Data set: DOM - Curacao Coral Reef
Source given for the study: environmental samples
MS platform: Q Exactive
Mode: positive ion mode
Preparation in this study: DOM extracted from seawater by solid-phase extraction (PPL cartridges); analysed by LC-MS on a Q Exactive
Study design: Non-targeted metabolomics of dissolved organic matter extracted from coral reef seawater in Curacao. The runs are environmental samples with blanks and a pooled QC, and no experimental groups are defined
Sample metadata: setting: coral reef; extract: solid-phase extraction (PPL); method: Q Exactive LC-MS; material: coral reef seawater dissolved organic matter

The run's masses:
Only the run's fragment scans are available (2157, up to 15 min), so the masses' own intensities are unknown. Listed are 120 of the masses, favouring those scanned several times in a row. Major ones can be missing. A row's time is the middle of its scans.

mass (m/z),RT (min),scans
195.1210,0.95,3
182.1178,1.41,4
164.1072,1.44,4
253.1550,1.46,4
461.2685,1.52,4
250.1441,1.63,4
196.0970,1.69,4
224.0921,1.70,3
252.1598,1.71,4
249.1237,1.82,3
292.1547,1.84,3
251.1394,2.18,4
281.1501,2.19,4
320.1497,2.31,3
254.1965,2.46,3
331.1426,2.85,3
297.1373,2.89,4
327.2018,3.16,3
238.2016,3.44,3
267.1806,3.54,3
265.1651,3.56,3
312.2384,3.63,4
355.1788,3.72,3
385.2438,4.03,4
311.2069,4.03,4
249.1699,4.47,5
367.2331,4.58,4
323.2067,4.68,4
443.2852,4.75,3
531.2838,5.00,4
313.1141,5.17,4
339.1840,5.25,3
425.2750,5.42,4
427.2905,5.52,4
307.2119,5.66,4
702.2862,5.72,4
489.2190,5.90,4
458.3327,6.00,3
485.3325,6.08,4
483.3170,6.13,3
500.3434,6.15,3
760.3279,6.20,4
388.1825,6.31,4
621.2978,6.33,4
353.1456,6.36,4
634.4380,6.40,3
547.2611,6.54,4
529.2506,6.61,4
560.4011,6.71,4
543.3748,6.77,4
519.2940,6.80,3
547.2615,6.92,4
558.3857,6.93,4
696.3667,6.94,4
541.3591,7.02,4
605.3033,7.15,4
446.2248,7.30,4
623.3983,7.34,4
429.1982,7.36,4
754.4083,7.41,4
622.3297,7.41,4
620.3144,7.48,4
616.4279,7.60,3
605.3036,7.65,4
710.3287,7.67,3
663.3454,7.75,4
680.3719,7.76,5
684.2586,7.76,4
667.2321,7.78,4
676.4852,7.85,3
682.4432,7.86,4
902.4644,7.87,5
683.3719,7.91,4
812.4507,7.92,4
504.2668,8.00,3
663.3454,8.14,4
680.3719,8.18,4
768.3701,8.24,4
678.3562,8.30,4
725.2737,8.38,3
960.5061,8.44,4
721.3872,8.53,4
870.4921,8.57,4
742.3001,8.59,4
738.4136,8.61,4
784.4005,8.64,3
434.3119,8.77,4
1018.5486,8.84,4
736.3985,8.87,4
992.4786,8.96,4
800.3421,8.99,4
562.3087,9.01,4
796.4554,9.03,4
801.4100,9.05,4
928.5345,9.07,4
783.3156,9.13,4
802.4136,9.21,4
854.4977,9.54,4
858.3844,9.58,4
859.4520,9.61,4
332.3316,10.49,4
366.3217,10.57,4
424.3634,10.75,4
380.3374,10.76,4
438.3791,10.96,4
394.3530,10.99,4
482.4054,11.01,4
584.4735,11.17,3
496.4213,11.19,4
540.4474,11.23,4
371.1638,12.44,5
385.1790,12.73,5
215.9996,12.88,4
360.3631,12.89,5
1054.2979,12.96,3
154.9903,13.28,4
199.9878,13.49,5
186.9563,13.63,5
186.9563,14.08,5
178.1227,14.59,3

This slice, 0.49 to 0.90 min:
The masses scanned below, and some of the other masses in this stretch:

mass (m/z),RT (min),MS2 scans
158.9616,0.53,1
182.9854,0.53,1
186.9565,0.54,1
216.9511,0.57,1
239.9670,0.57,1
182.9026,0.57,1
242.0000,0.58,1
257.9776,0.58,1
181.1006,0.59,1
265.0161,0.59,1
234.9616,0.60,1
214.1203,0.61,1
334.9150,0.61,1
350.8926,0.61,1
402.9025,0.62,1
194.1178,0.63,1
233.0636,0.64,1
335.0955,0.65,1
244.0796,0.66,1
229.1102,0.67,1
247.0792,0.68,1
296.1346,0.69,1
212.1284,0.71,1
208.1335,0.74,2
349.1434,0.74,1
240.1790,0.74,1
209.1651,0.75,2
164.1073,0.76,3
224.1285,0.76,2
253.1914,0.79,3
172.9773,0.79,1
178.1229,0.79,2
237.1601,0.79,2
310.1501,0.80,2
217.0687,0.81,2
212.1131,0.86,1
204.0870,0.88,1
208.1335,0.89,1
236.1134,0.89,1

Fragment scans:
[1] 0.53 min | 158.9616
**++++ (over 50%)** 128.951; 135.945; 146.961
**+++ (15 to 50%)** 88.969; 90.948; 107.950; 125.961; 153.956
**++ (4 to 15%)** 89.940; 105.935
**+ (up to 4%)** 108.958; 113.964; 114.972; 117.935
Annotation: Likely salt cluster ion. Confidence 0.80.

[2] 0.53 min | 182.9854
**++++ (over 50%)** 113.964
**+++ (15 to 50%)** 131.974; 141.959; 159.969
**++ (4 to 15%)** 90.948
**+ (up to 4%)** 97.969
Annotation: Likely inorganic or metal-containing ion. Confidence 0.80.

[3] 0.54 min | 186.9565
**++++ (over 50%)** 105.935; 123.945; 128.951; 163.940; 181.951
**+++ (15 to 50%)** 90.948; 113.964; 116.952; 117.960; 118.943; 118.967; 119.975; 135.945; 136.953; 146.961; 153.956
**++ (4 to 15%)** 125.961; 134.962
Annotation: Likely inorganic or metal-containing ion. Confidence 0.80.

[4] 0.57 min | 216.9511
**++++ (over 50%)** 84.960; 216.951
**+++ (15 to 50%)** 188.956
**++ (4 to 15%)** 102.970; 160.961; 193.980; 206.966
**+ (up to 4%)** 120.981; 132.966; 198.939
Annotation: Likely inorganic or metal-containing ion. Confidence 0.80.

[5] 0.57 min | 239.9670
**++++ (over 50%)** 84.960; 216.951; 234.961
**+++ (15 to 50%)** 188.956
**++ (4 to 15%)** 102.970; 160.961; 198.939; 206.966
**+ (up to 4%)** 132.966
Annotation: Likely inorganic or metal-containing ion. Confidence 0.80.

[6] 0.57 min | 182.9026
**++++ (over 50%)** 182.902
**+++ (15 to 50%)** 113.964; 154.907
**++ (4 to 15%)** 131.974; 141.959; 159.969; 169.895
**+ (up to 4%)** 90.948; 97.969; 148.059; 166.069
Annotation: Likely inorganic or metal-containing ion. Confidence 0.80.

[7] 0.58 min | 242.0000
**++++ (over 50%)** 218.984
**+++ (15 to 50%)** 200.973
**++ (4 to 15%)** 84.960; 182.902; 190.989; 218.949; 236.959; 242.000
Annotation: Likely inorganic or metal-containing ion. Confidence 0.80.

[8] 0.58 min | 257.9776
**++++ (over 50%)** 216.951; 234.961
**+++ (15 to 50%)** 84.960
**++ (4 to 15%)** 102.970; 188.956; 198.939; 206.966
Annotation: Likely inorganic or metal-containing ion. Confidence 0.80.

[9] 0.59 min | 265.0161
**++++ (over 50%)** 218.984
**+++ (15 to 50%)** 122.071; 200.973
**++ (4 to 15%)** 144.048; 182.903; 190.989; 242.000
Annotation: Likely metal adduct ion. Confidence 0.66.

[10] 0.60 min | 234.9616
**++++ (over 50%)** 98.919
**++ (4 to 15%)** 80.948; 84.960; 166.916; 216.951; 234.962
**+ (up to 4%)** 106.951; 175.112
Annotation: Likely inorganic or metal-containing ion. Confidence 0.80.

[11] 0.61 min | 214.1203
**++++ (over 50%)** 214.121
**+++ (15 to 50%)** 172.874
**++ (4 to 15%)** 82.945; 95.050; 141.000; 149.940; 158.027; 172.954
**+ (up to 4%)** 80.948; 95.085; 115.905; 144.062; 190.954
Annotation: Likely inorganic or metal-containing ion. A better scan would help confirm this. Confidence 0.73.

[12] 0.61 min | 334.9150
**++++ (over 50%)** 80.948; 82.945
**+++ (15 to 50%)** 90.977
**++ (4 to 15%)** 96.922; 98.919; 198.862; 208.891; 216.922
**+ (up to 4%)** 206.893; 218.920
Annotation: Likely inorganic or metal-containing ion. Confidence 0.80.

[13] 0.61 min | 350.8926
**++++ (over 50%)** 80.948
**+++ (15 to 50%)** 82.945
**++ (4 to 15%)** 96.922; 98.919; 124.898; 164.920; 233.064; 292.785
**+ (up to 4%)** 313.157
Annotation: Likely inorganic or metal-containing ion. Confidence 0.80.

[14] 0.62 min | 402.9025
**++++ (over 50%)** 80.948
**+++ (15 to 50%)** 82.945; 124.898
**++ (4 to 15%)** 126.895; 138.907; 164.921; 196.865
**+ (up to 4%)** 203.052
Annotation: Likely inorganic or metal-containing ion. Confidence 0.80.

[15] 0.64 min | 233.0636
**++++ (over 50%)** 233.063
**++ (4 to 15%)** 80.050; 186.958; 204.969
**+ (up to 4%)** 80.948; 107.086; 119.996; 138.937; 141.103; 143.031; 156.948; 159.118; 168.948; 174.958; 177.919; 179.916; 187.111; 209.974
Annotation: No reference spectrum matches. Formula: undetermined. Low-mass fragments fit 80.050 C5H6N+.

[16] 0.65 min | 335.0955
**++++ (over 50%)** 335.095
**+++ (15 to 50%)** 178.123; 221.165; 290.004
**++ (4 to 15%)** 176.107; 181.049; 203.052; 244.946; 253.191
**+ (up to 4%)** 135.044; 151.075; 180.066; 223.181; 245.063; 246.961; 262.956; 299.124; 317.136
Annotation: Probably not a sample metabolite as such: calcium adduct ion, CaC11H23N2O5S+. Confidence 0.56.

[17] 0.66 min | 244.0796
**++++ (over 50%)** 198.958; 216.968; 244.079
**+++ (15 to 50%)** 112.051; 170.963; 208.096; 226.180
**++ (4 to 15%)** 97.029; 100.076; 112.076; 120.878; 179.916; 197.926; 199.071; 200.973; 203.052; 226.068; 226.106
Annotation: Tentative composition C8H15NNaO6+. A better scan would help confirm this.

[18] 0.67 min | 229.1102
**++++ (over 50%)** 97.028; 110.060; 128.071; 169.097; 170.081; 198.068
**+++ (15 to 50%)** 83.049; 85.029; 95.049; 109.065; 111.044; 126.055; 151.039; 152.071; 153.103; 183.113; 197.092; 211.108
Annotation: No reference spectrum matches. Formula: undetermined. Neutral losses: CH5N to 198.068. Low-mass fragments fit 153.103 C8H13N2O+, 110.060 C6H8NO+, 109.065 C7H9O+, 95.049 C6H7O+, 83.049 C5H7O+.

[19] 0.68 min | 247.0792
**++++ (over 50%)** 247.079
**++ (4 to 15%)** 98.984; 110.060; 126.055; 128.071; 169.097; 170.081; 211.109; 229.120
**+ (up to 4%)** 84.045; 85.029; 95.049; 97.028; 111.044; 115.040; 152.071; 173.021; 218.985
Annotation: Tentative composition C8H16NaO7+. A better scan would help confirm this.

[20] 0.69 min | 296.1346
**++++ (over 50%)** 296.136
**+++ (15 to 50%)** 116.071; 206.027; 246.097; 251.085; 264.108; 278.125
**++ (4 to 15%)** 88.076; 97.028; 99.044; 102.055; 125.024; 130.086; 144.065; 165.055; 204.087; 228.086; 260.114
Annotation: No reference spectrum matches. Formula: undetermined. Neutral losses: CH4O to 264.108, 2 H2O to 260.114, C6H12O6 to 116.071. Low-mass fragments fit 144.065 C6H10NO3+, 130.086 C6H12NO2+, 116.071 C5H10NO2+, 102.055 C4H8NO2+, 99.044 C5H7O2+, 88.076 C4H10NO+.

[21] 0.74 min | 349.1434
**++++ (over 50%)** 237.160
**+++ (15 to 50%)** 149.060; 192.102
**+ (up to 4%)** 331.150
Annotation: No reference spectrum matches. Tentative formulas, best first: C14H25N2O6S+ 0.66. The first would be C14H24N2O6S as [M+H]+. Under C14H25N2O6S+: assigned product ions: 237.160 C13H21N2O2+, 192.102 C11H14NO2+, 149.060 C9H9O2+.

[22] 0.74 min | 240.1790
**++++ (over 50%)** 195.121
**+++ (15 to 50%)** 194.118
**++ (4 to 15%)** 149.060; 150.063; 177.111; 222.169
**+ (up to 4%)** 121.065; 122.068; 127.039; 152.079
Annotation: The ion is C13H23N2O2+. What was isolated is the M+1 isotope of that ion.

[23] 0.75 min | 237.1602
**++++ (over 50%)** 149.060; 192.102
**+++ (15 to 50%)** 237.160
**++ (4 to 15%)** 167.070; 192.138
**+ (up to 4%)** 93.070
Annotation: Ion C13H21N2O2+, likely [M+H]+ of C13H20N2O2; structure open. Confidence 0.87. Likely class: Benzene and substituted derivatives.
Candidates for C13H20N2O2 [M+H]+, with the chance of each:
  3,5-bis[(dimethylamino)methyl]-4-hydroxybenzaldehyde, CN(C)Cc1cc(C=O)cc(CN(C)C)c1O, p=0.24
  3,5-bis[(dimethylamino)methyl]benzoic acid, CN(C)Cc1cc(CN(C)C)cc(C(=O)O)c1, p=0.06
  not listed, p=0.70
Assigned peaks:
  m/z 237.160 precursor
  m/z 192.138 C12H18NO+ loss of CH3NO
  m/z 192.102 C11H14NO2+ loss of C2H7N
  m/z 149.060 C9H9O2+ loss of C4H12N2

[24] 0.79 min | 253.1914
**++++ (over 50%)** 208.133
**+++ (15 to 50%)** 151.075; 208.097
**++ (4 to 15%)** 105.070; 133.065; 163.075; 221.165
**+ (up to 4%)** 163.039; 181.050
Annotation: Ion C14H25N2O2+, likely [M+H]+ of C14H24N2O2; structure open. Confidence 0.89. Likely class: Benzene and substituted derivatives. A better scan would help confirm this.
Assigned peaks:
  m/z 221.165 C13H21N2O+ loss of CH4O
  m/z 208.133 C12H18NO2+ loss of C2H7N
  m/z 151.075 C9H11O2+
  m/z 133.065 C9H9O+
  m/z 105.070 C8H9+

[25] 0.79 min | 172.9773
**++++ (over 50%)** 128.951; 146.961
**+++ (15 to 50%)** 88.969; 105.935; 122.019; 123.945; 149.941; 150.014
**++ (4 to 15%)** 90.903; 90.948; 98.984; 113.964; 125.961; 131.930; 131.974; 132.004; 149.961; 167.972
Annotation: Likely inorganic or metal-containing ion. Confidence 0.80.

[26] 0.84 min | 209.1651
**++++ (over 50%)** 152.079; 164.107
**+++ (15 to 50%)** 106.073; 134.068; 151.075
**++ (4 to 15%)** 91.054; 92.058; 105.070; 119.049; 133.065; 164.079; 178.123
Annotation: Ion C12H21N2O+, likely [M+H]+ of C12H20N2O; structure open.

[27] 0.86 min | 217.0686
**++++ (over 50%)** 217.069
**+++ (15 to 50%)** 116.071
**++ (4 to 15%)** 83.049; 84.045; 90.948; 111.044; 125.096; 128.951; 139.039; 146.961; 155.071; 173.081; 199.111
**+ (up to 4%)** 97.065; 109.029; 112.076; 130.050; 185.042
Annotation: Tentative composition C7H14NaO6+. A better scan would help confirm this.

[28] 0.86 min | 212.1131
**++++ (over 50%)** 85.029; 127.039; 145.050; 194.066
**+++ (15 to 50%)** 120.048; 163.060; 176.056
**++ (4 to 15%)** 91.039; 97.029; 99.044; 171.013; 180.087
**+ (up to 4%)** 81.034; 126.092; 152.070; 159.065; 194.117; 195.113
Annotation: [M+NH4]+ of C7H14O6; a weak lead is Methyl beta-galactoside, COC1OC(CO)C(O)C(O)C1O or something close to it. Confidence 0.68.
Assigned peaks:
  m/z 180.087 C6H14NO5+ loss of CH4O
  m/z 163.060 C6H11O5+
  m/z 145.050 C6H9O4+
  m/z 127.039 C6H7O3+
  m/z 99.044 C5H7O2+
  m/z 97.029 C5H5O2+
  m/z 91.039 C3H7O3+
  m/z 85.029 C4H5O2+

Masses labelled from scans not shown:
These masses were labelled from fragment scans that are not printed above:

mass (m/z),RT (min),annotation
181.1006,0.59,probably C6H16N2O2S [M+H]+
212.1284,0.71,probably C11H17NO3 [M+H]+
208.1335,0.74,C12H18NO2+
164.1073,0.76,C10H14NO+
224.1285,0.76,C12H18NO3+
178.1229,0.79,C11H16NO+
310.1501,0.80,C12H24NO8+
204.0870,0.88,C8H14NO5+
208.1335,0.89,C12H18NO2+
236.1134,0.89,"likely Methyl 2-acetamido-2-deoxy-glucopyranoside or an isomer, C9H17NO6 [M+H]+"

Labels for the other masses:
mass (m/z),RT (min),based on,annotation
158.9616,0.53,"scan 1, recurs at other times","probably a salt cluster ion (perhaps background, or a peak's tail)"
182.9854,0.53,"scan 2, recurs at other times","probably an inorganic or metal-containing ion (perhaps background, or a peak's tail)"
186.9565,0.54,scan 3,probably an inorganic or metal-containing ion
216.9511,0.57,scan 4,probably an inorganic or metal-containing ion
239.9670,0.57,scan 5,probably an inorganic or metal-containing ion
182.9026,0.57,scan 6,probably an inorganic or metal-containing ion
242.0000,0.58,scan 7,probably an inorganic or metal-containing ion
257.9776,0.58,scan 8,probably an inorganic or metal-containing ion
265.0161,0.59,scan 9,probably a metal adduct ion
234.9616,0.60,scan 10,probably an inorganic or metal-containing ion
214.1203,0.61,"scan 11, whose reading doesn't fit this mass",no label
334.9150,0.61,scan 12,probably an inorganic or metal-containing ion
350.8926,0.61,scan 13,probably an inorganic or metal-containing ion
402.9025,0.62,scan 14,probably an inorganic or metal-containing ion
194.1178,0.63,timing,probably [M+H-H2O]+ of the molecule that gives 212.1284 (C11H17NO3)
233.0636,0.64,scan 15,no label
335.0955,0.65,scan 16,probably a calcium adduct ion
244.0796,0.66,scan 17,tentatively C8H15NNaO6+
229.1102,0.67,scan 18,no label
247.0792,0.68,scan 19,tentatively C8H16NaO7+
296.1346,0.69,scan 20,no label
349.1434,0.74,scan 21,no label
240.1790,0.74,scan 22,perhaps an isotope peak of C13H23N2O2+
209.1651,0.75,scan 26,probably C12H20N2O [M+H]+
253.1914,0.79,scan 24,probably C14H24N2O2 [M+H]+
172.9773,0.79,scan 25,probably an inorganic or metal-containing ion
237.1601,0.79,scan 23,probably C13H20N2O2 [M+H]+
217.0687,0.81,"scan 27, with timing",probably [M+Na]+ of the molecule that gives 212.1131 (tentatively Methyl beta-galactoside or an isomer)
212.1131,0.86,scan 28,"tentatively Methyl beta-galactoside or an isomer, C7H14O6 [M+NH4]+"

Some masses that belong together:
- At 0.71 min, 2 masses probably come from one molecule, C11H17NO3: 212.1284 [M+H]+ and 194.1178 [M+H-H2O]+.
- At 0.86 min, 2 masses probably come from one molecule, tentatively Methyl beta-galactoside or an isomer (C7H14O6): 212.1131 [M+NH4]+ and 217.0687 [M+Na]+.